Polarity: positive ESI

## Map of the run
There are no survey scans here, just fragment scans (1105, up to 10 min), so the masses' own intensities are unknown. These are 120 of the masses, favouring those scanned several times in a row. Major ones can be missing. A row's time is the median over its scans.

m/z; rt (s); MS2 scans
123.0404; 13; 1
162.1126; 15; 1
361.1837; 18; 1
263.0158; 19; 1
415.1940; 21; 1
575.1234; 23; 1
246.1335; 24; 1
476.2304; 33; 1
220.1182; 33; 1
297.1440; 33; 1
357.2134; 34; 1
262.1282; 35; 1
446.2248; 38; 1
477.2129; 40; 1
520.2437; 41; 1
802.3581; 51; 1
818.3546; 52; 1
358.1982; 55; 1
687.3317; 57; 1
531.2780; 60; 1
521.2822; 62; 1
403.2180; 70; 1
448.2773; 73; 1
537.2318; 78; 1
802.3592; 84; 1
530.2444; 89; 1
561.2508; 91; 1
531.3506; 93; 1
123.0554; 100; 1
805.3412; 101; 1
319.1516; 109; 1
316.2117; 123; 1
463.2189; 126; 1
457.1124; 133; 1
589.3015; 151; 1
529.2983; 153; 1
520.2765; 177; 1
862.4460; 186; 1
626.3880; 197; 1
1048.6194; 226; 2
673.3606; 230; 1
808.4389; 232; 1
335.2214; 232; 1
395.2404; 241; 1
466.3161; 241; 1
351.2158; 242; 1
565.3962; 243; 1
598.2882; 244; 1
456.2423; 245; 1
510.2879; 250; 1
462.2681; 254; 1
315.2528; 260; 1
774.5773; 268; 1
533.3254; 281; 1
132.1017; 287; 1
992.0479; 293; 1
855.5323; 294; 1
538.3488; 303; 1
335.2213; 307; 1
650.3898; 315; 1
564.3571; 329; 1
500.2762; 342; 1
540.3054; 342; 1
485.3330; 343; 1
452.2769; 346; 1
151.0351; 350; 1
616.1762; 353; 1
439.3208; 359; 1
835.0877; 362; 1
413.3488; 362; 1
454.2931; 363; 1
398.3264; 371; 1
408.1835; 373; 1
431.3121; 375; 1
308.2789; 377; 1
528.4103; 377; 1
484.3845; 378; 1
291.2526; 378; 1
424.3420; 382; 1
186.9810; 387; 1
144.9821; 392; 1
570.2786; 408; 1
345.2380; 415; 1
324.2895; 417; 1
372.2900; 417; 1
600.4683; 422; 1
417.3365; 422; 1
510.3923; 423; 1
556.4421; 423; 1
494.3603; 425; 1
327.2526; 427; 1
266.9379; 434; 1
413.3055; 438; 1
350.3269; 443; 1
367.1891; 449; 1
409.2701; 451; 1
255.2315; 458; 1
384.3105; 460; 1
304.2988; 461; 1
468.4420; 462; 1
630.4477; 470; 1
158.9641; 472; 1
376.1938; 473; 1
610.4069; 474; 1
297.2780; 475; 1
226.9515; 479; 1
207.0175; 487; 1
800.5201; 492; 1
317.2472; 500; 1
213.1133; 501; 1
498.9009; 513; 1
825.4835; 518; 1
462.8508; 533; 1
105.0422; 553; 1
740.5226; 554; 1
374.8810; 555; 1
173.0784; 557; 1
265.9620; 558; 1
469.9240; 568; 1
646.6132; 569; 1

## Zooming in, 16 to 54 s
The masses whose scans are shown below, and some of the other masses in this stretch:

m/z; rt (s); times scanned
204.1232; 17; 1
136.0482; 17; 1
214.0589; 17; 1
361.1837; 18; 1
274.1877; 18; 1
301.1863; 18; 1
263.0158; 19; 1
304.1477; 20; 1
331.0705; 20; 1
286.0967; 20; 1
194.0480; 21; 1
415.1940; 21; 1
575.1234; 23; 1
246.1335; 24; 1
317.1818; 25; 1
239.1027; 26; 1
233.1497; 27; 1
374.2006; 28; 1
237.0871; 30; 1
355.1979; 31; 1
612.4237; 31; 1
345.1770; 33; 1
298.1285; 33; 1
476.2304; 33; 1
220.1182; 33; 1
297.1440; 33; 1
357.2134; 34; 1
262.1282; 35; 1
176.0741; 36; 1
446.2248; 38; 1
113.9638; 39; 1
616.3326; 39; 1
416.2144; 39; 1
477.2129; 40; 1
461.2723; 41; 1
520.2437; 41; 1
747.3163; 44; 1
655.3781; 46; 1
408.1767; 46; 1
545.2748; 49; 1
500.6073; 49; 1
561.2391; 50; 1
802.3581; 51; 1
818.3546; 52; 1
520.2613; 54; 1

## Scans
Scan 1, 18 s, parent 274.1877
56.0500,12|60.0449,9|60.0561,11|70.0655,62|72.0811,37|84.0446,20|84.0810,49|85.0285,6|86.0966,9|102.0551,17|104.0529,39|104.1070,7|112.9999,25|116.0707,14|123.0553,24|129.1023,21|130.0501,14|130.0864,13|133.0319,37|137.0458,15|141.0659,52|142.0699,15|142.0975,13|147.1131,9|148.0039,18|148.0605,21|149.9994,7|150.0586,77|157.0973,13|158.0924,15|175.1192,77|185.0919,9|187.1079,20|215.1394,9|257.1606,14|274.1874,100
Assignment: Tentative composition C11H24N5O3+. Class: Carboxylic acids and derivatives.
Fragment ions:
m/z 56.0500 C3H6N+
m/z 60.0449 C2H6NO+
m/z 70.0655 C4H8N+
m/z 72.0811 C4H10N+
m/z 84.0446 C4H6NO+
m/z 84.0810 C5H10N+
m/z 85.0285 C4H5O2+
m/z 86.0966 C5H12N+
m/z 102.0551 C4H8NO2+
m/z 104.1070 C5H14NO+
m/z 116.0707 C5H10NO2+
m/z 123.0553 C6H7N2O+
m/z 129.1023 C6H13N2O+
m/z 130.0501 C5H8NO3+
m/z 130.0864 C6H12NO2+
m/z 137.0458 C5H5N4O+
m/z 141.0659 C6H9N2O2+
m/z 142.0975 C6H12N3O+
m/z 147.1131 C6H15N2O2+
m/z 157.0973 C7H13N2O2+
m/z 158.0924 C6H12N3O2+
m/z 175.1192 C6H15N4O2+ (loss of C5H9NO)
m/z 185.0919 C8H13N2O3+ (loss of C3H11N3)
m/z 187.1079 C8H15N2O3+ (loss of C3H9N3)
m/z 215.1394 C10H19N2O3+ (loss of CH5N3)
m/z 257.1606 C11H21N4O3+ (loss of NH3)
m/z 274.1874 C11H24N5O3+ (precursor)

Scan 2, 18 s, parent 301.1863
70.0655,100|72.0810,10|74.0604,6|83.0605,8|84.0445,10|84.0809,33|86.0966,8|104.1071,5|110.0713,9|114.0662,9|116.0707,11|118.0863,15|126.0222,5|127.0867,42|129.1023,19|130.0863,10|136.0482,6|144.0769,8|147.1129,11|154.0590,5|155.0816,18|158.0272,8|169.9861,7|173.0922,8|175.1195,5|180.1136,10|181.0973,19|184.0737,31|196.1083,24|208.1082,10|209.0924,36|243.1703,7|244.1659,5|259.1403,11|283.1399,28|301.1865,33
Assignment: Mass differences fit C3H6 to 259.1403. Fragments with one fitting formula: 173.0922 C7H13N2O3+, 155.0816 C7H11N2O2+, 147.1129 C6H15N2O2+, 144.0769 C5H10N3O2+, 130.0863 C6H12NO2+, 129.1023 C6H13N2O+, 127.0867 C6H11N2O+, 118.0863 C5H12NO2+, 116.0707 C5H10NO2+, 114.0662 C4H8N3O+, 110.0713 C5H8N3+, 104.1071 C5H14NO+, 86.0966 C5H12N+, 84.0809 C5H10N+, 84.0445 C4H6NO+, 83.0605 C4H7N2+, 74.0604 C3H8NO+, 72.0810 C4H10N+, 70.0655 C4H8N+. Commonly read as 84.0809 (lysine or pipecolate immonium), 70.0655 (proline immonium), though other structures fit. Ranked ion formulas (unconfirmed): C13H25N4O4+, score 0.14. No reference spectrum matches.

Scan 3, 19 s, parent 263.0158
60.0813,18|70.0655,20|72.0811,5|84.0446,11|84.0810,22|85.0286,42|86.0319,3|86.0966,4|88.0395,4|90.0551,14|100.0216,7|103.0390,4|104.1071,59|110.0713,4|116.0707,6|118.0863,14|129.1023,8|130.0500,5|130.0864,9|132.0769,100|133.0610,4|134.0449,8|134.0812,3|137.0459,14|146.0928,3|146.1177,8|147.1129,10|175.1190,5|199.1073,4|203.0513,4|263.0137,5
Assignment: Fragments with one fitting formula: 137.0459 C5H5N4O+, 85.0286 C4H5O2+, 60.0813 C3H10N+. Commonly read as 85.0286 (the acylcarnitine marker), though other structures fit. Formula: undetermined. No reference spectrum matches.

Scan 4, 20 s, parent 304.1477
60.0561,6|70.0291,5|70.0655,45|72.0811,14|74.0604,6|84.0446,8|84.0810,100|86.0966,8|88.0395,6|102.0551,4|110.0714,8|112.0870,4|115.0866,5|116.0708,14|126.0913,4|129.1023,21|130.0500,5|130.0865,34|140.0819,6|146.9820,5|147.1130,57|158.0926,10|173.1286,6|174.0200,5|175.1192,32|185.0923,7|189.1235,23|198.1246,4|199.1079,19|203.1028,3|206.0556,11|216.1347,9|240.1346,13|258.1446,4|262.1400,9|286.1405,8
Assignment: Ion C12H22N3O6+, likely [M+H]+ of C12H21N3O6; structure open.
Fragment ions:
m/z 70.0291 C3H4NO+
m/z 70.0655 C4H8N+
m/z 72.0811 C4H10N+
m/z 74.0604 C3H8NO+
m/z 84.0446 C4H6NO+
m/z 84.0810 C5H10N+
m/z 86.0966 C5H12N+
m/z 88.0395 C3H6NO2+
m/z 110.0714 C5H8N3+
m/z 112.0870 C5H10N3+
m/z 115.0866 C5H11N2O+
m/z 116.0708 C5H10NO2+
m/z 129.1023 C6H13N2O+
m/z 130.0500 C5H8NO3+
m/z 130.0865 C6H12NO2+
m/z 140.0819 C6H10N3O+
m/z 147.1130 C6H15N2O2+
m/z 158.0926 C6H12N3O2+
m/z 173.1286 C8H17N2O2+
m/z 185.0923 C8H13N2O3+
m/z 189.1235 C8H17N2O3+
m/z 199.1079 C9H15N2O3+
m/z 206.0556 C9H8N3O3+
m/z 216.1347 C9H18N3O3+ (loss of C3H4O3)
m/z 240.1346 C11H18N3O3+ (loss of CH2O2 + H2O)
m/z 262.1400 C10H20N3O5+ (loss of C2H2O)
m/z 286.1405 C12H20N3O5+ (loss of H2O)

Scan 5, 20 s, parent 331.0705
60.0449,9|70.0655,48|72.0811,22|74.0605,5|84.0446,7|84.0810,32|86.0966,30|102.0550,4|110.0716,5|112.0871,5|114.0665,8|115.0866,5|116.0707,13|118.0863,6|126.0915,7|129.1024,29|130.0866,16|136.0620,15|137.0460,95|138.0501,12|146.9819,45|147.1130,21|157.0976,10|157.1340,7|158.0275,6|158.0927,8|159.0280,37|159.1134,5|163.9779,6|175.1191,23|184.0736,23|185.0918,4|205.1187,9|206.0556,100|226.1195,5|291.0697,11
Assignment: Ranked ion formulas (unconfirmed): C11H15N4O6S+, score 0.59. Top candidate: [M+H]+ of C11H14N4O6S. Under C11H15N4O6S+: assigned ions: 206.0556 C9H8N3O3+, 185.0918 C8H13N2O3+, 158.0927 C6H12N3O2+, 158.0275 C6H8NO2S+, 157.0976 C7H13N2O2+, 137.0460 C5H5N4O+, 130.0866 C6H12NO2+, 126.0915 C7H12NO+, 118.0863 C5H12NO2+, 116.0707 C5H10NO2+, 115.0866 C5H11N2O+, 114.0665 C4H8N3O+, 112.0871 C5H10N3+, 110.0716 C5H8N3+, 86.0966 C5H12N+, 84.0810 C5H10N+, 84.0446 C4H6NO+, 74.0605 C3H8NO+, 72.0811 C4H10N+, 70.0655 C4H8N+, 60.0449 C2H6NO+. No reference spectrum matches.

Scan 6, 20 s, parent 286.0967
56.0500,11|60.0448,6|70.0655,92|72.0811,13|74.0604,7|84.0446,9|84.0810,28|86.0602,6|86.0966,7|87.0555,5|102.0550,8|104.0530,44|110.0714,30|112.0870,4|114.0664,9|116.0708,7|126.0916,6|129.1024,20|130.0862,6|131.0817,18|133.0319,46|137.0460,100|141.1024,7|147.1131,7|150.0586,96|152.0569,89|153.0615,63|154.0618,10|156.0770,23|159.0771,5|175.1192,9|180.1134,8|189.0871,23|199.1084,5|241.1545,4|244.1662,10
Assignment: Fragments with one fitting formula: 156.0770 C6H10N3O2+, 147.1131 C6H15N2O2+, 141.1024 C7H13N2O+, 137.0460 C5H5N4O+, 131.0817 C5H11N2O2+, 130.0862 C6H12NO2+, 129.1024 C6H13N2O+, 126.0916 C7H12NO+, 116.0708 C5H10NO2+, 114.0664 C4H8N3O+, 110.0714 C5H8N3+, 102.0550 C4H8NO2+, 86.0966 C5H12N+, 86.0602 C4H8NO+, 84.0810 C5H10N+, 84.0446 C4H6NO+, 74.0604 C3H8NO+, 72.0811 C4H10N+, 70.0655 C4H8N+, 60.0448 C2H6NO+, 56.0500 C3H6N+. Commonly read as 110.0714 (histidine immonium), 84.0810 (lysine or pipecolate immonium), 70.0655 (proline immonium), though other structures fit. Ranked ion formulas (unconfirmed): C10H16N5O3S+, score 0.34. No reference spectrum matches.

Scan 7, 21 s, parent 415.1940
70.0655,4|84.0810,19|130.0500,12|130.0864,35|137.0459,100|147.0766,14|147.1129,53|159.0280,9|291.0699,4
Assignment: Fragments with one fitting formula: 147.1129 C6H15N2O2+, 147.0766 C5H11N2O3+, 137.0459 C5H5N4O+, 130.0864 C6H12NO2+, 130.0500 C5H8NO3+, 84.0810 C5H10N+. Commonly read as 84.0810 (lysine or pipecolate immonium), though other structures fit. Ranked ion formulas (unconfirmed): C16H27N6O7+, score 0.18. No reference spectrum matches.

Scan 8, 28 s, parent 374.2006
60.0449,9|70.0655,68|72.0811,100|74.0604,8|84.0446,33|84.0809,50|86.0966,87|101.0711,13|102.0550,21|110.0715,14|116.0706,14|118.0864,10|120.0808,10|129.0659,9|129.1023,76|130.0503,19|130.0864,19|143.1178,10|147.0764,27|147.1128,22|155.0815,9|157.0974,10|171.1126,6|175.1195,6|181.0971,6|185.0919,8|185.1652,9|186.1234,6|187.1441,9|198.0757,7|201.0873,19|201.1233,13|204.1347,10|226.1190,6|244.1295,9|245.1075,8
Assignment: Fragments with one fitting formula: 157.0974 C7H13N2O2+, 155.0815 C7H11N2O2+, 147.1128 C6H15N2O2+, 147.0764 C5H11N2O3+, 143.1178 C7H15N2O+, 130.0864 C6H12NO2+, 130.0503 C5H8NO3+, 129.1023 C6H13N2O+, 129.0659 C5H9N2O2+, 120.0808 C8H10N+, 118.0864 C5H12NO2+, 116.0706 C5H10NO2+, 110.0715 C5H8N3+, 102.0550 C4H8NO2+, 101.0711 C4H9N2O+, 86.0966 C5H12N+, 84.0809 C5H10N+, 84.0446 C4H6NO+, 74.0604 C3H8NO+, 72.0811 C4H10N+, 70.0655 C4H8N+, 60.0449 C2H6NO+. Commonly read as 86.0966 (leucine or isoleucine immonium), 84.0809 (lysine or pipecolate immonium), 84.0446 (glutamate or glutamine fragment), though other structures fit. Formula: undetermined. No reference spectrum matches.

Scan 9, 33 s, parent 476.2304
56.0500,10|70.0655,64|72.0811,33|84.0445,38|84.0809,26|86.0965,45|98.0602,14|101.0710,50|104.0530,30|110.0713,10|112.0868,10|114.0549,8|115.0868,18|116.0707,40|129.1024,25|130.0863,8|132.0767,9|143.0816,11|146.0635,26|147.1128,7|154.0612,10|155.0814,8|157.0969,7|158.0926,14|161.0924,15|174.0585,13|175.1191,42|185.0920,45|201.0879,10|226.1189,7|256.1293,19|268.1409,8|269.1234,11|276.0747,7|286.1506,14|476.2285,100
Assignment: Fragments with one fitting formula: 161.0924 C6H13N2O3+, 158.0926 C6H12N3O2+, 154.0612 C6H8N3O2+, 147.1128 C6H15N2O2+, 143.0816 C6H11N2O2+, 130.0863 C6H12NO2+, 129.1024 C6H13N2O+, 116.0707 C5H10NO2+, 115.0868 C5H11N2O+, 114.0549 C5H8NO2+, 112.0868 C5H10N3+, 110.0713 C5H8N3+, 101.0710 C4H9N2O+, 98.0602 C5H8NO+, 86.0965 C5H12N+, 84.0809 C5H10N+, 84.0445 C4H6NO+, 72.0811 C4H10N+, 70.0655 C4H8N+, 56.0500 C3H6N+. Commonly read as 110.0713 (histidine immonium), 86.0965 (leucine or isoleucine immonium), 84.0809 (lysine or pipecolate immonium), though other structures fit. Formula: undetermined. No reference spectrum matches.

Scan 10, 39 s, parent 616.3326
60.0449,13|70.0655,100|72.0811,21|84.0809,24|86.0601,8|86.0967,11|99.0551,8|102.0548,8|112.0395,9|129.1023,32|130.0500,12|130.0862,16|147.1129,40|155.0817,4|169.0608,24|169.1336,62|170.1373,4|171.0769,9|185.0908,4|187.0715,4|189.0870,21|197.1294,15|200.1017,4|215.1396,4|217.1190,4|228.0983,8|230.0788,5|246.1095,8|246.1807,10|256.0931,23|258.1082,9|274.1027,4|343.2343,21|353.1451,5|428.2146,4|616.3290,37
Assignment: Ion C26H46N7O10+, likely [M+H]+ of C26H45N7O10; structure open. Class: Polypeptides.
Fragment ions:
m/z 60.0449 C2H6NO+
m/z 70.0655 C4H8N+
m/z 72.0811 C4H10N+
m/z 84.0809 C5H10N+
m/z 86.0601 C4H8NO+
m/z 86.0967 C5H12N+
m/z 99.0551 C4H7N2O+
m/z 102.0548 C4H8NO2+
m/z 112.0395 C5H6NO2+
m/z 129.1023 C6H13N2O+
m/z 130.0500 C5H8NO3+
m/z 130.0862 C6H12NO2+
m/z 147.1129 C6H15N2O2+
m/z 169.0608 C7H9N2O3+
m/z 169.1336 C9H17N2O+
m/z 171.0769 C7H11N2O3+
m/z 187.0715 C7H11N2O4+
m/z 189.0870 C7H13N2O4+
m/z 197.1294 C10H17N2O2+
m/z 215.1396 C10H19N2O3+
m/z 228.0983 C9H14N3O4+
m/z 230.0788 C9H8N7O+
m/z 246.1807 C11H24N3O3+
m/z 258.1082 C10H16N3O5+
m/z 274.1027 C10H16N3O6+
m/z 343.2343 C16H31N4O4+
m/z 616.3290 C26H46N7O10+ (precursor)
Ranked candidates for C26H45N7O10 [M+H]+:
CC(=O)NC(CO)C(=O)NCC(=O)NC(CO)C(=O)N1CCCC1C(=O)NC(C(=O)NC(CCCCN)C(=O)O)C(C)C (in silico), p=20%
other, p=80%

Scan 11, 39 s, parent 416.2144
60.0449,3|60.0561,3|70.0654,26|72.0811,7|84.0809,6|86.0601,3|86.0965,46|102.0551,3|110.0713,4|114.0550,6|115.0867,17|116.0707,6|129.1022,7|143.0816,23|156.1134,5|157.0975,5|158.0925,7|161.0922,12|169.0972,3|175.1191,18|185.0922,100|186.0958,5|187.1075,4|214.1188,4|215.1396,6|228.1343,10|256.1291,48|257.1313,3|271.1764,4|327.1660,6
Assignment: Ion C17H30N5O7+, likely [M+H]+ of C17H29N5O7; structure open.
Fragment ions:
m/z 70.0654 C4H8N+
m/z 72.0811 C4H10N+
m/z 84.0809 C5H10N+
m/z 86.0965 C5H12N+
m/z 110.0713 C5H8N3+
m/z 114.0550 C5H8NO2+
m/z 115.0867 C5H11N2O+
m/z 116.0707 C5H10NO2+
m/z 129.1022 C6H13N2O+
m/z 143.0816 C6H11N2O2+
m/z 156.1134 C7H14N3O+
m/z 157.0975 C7H13N2O2+
m/z 158.0925 C6H12N3O2+
m/z 161.0922 C6H13N2O3+
m/z 175.1191 C6H15N4O2+
m/z 185.0922 C8H13N2O3+
m/z 187.1075 C8H15N2O3+
m/z 214.1188 C9H16N3O3+
m/z 215.1396 C10H19N2O3+
m/z 228.1343 C10H18N3O3+
m/z 256.1291 C11H18N3O4+
m/z 327.1660 C14H23N4O5+ (loss of C3H7NO2)

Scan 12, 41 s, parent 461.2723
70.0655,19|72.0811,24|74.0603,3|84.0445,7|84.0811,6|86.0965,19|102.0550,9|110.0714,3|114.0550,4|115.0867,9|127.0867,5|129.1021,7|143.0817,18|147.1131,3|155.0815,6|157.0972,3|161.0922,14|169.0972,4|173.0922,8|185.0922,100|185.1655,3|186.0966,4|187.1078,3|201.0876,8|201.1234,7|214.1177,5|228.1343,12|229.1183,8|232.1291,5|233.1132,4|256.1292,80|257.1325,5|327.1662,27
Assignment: Fragments with one fitting formula: 173.0922 C7H13N2O3+, 161.0922 C6H13N2O3+, 155.0815 C7H11N2O2+, 143.0817 C6H11N2O2+, 127.0867 C6H11N2O+, 115.0867 C5H11N2O+, 102.0550 C4H8NO2+, 86.0965 C5H12N+, 84.0811 C5H10N+, 84.0445 C4H6NO+, 72.0811 C4H10N+, 70.0655 C4H8N+. Commonly read as 86.0965 (leucine or isoleucine immonium), 70.0655 (proline immonium), though other structures fit. Ranked ion formulas (unconfirmed): C19H37N6O7+, score 0.20. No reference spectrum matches.

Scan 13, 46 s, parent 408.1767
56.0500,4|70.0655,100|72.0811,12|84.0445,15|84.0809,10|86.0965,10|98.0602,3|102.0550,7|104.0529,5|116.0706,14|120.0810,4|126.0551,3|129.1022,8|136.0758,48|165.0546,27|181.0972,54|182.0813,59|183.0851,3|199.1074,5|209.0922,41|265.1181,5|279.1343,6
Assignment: [M+H]+ of C19H25N3O7; a weak lead is Glu-Pro-Tyr, NC(CCC(=O)O)C(=O)N1CCCC1C(=O)NC(Cc1ccc(O)cc1)C(=O)O or something close to it.
Fragment ions:
m/z 56.0500 C3H6N+
m/z 70.0655 C4H8N+
m/z 72.0811 C4H10N+
m/z 84.0445 C4H6NO+
m/z 84.0809 C5H10N+
m/z 86.0965 C5H12N+
m/z 102.0550 C4H8NO2+
m/z 116.0706 C5H10NO2+
m/z 129.1022 C6H13N2O+
m/z 136.0758 C8H10NO+
m/z 165.0546 C9H9O3+
m/z 181.0972 C9H13N2O2+
m/z 182.0813 C9H12NO3+
m/z 199.1074 C9H15N2O3+
m/z 209.0922 C10H13N2O3+
m/z 265.1181 C13H17N2O4+
m/z 279.1343 C14H19N2O4+

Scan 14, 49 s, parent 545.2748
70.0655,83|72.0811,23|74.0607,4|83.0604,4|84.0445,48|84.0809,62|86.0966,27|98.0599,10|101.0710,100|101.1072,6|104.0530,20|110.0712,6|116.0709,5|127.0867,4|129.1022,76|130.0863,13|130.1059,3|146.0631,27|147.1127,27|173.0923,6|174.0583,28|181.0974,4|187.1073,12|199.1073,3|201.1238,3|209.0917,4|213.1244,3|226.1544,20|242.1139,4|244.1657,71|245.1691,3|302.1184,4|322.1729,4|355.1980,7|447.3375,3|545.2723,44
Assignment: Tentative composition C23H41N6O7S+.
Fragment ions:
m/z 70.0655 C4H8N+
m/z 72.0811 C4H10N+
m/z 84.0445 C4H6NO+
m/z 84.0809 C5H10N+
m/z 86.0966 C5H12N+
m/z 98.0599 C5H8NO+
m/z 101.0710 C4H9N2O+
m/z 101.1072 C5H13N2+
m/z 104.0530 C4H10NS+
m/z 110.0712 C5H8N3+
m/z 116.0709 C5H10NO2+
m/z 129.1022 C6H13N2O+
m/z 130.0863 C6H12NO2+
m/z 146.0631 C6H12NOS+
m/z 147.1127 C6H15N2O2+
m/z 173.0923 C7H13N2O3+
m/z 174.0583 C7H12NO2S+
m/z 181.0974 C9H13N2O2+
m/z 187.1073 C8H15N2O3+
m/z 209.0917 C10H13N2O3+
m/z 226.1544 C11H20N3O2+
m/z 242.1139 C10H16N3O4+
m/z 244.1657 C11H22N3O3+
m/z 322.1729 C11H24N5O6+
m/z 355.1980 C16H27N4O5+
m/z 545.2723 C23H41N6O7S+ (precursor)
Ranked candidates for C23H40N6O7S [M+H]+:
CSCCC(NC(C)=O)C(=O)NC(CCC(N)=O)C(=O)N1CCCC1C(=O)NC(CCCCN)C(=O)O (in silico), p=10%
other, p=90%

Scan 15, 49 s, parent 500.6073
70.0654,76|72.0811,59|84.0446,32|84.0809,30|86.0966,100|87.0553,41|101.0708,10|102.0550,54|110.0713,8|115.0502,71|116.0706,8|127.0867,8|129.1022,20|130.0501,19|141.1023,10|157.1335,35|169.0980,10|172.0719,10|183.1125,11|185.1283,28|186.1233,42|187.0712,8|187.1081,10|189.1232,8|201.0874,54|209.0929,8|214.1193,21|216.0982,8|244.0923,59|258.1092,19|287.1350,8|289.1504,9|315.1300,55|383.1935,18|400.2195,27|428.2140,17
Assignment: Fragments with one fitting formula: 172.0719 C6H10N3O3+, 141.1023 C7H13N2O+, 130.0501 C5H8NO3+, 127.0867 C6H11N2O+, 116.0706 C5H10NO2+, 115.0502 C4H7N2O2+, 110.0713 C5H8N3+, 102.0550 C4H8NO2+, 101.0708 C4H9N2O+, 87.0553 C3H7N2O+, 86.0966 C5H12N+, 84.0809 C5H10N+, 84.0446 C4H6NO+, 72.0811 C4H10N+, 70.0654 C4H8N+. Commonly read as 86.0966 (leucine or isoleucine immonium), 84.0809 (lysine or pipecolate immonium), 84.0446 (glutamate or glutamine fragment), though other structures fit. Formula: undetermined. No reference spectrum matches.

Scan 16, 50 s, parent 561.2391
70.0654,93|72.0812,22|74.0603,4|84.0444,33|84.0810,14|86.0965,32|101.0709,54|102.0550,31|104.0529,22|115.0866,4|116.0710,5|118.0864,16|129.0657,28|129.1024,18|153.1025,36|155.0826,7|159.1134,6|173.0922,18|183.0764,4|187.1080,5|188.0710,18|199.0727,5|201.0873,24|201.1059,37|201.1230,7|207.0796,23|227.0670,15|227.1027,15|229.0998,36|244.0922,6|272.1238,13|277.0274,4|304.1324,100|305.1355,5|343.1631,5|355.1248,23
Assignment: Fragments with one fitting formula: 173.0922 C7H13N2O3+, 159.1134 C7H15N2O2+, 153.1025 C8H13N2O+, 129.1024 C6H13N2O+, 129.0657 C5H9N2O2+, 118.0864 C5H12NO2+, 102.0550 C4H8NO2+, 101.0709 C4H9N2O+, 86.0965 C5H12N+, 84.0810 C5H10N+, 84.0444 C4H6NO+, 72.0812 C4H10N+, 70.0654 C4H8N+. Commonly read as 86.0965 (leucine or isoleucine immonium), 84.0444 (glutamate or glutamine fragment), 70.0654 (proline immonium), though other structures fit. Formula: undetermined. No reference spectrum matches.

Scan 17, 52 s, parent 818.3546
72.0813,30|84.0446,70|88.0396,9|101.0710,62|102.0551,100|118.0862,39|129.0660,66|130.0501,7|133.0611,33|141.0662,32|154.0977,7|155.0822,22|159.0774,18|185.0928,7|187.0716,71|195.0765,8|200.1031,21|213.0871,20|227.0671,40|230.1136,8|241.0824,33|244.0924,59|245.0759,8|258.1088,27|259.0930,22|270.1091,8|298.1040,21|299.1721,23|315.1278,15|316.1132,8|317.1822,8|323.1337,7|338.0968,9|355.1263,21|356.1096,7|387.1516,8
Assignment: Fragments with one fitting formula: 154.0977 C7H12N3O+, 141.0662 C6H9N2O2+, 130.0501 C5H8NO3+, 129.0660 C5H9N2O2+, 118.0862 C5H12NO2+, 102.0551 C4H8NO2+, 101.0710 C4H9N2O+, 88.0396 C3H6NO2+, 84.0446 C4H6NO+, 72.0813 C4H10N+. Commonly read as 84.0446 (glutamate or glutamine fragment), though other structures fit. Formula: undetermined. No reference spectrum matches.

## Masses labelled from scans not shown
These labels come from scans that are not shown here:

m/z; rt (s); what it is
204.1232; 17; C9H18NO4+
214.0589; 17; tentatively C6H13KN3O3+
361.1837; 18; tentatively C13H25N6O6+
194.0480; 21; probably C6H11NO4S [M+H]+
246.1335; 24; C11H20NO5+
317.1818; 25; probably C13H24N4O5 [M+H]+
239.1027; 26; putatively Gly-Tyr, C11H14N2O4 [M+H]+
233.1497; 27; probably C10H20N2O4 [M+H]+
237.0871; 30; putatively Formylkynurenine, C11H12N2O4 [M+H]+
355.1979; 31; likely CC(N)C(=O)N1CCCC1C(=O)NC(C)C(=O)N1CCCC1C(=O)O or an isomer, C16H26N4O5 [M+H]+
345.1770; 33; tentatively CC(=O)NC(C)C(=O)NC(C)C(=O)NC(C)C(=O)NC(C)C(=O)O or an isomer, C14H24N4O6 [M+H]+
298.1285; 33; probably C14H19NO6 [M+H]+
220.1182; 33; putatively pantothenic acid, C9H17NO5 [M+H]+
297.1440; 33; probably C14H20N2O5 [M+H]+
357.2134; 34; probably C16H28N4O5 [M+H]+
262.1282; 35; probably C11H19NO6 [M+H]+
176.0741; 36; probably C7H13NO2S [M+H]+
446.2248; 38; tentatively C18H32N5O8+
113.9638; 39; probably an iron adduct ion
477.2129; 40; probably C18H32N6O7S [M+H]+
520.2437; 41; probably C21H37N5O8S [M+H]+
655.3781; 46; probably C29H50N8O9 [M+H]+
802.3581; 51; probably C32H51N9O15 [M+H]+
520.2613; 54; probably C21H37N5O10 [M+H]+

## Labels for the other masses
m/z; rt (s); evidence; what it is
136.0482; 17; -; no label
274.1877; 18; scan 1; tentatively C11H24N5O3+
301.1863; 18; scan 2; no label
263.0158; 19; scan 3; no label
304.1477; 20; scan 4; probably C12H21N3O6 [M+H]+
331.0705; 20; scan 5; no label
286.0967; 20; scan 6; no label
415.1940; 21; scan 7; no label
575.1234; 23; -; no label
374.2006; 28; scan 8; no label
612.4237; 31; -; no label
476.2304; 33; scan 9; no label
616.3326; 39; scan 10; probably C26H45N7O10 [M+H]+
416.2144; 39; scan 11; probably C17H29N5O7 [M+H]+
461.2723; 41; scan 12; no label
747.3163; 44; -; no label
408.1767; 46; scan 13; tentatively Glu-Pro-Tyr or an isomer, C19H25N3O7 [M+H]+
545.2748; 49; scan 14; tentatively C23H41N6O7S+
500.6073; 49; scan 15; no label
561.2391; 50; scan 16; no label
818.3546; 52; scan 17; no label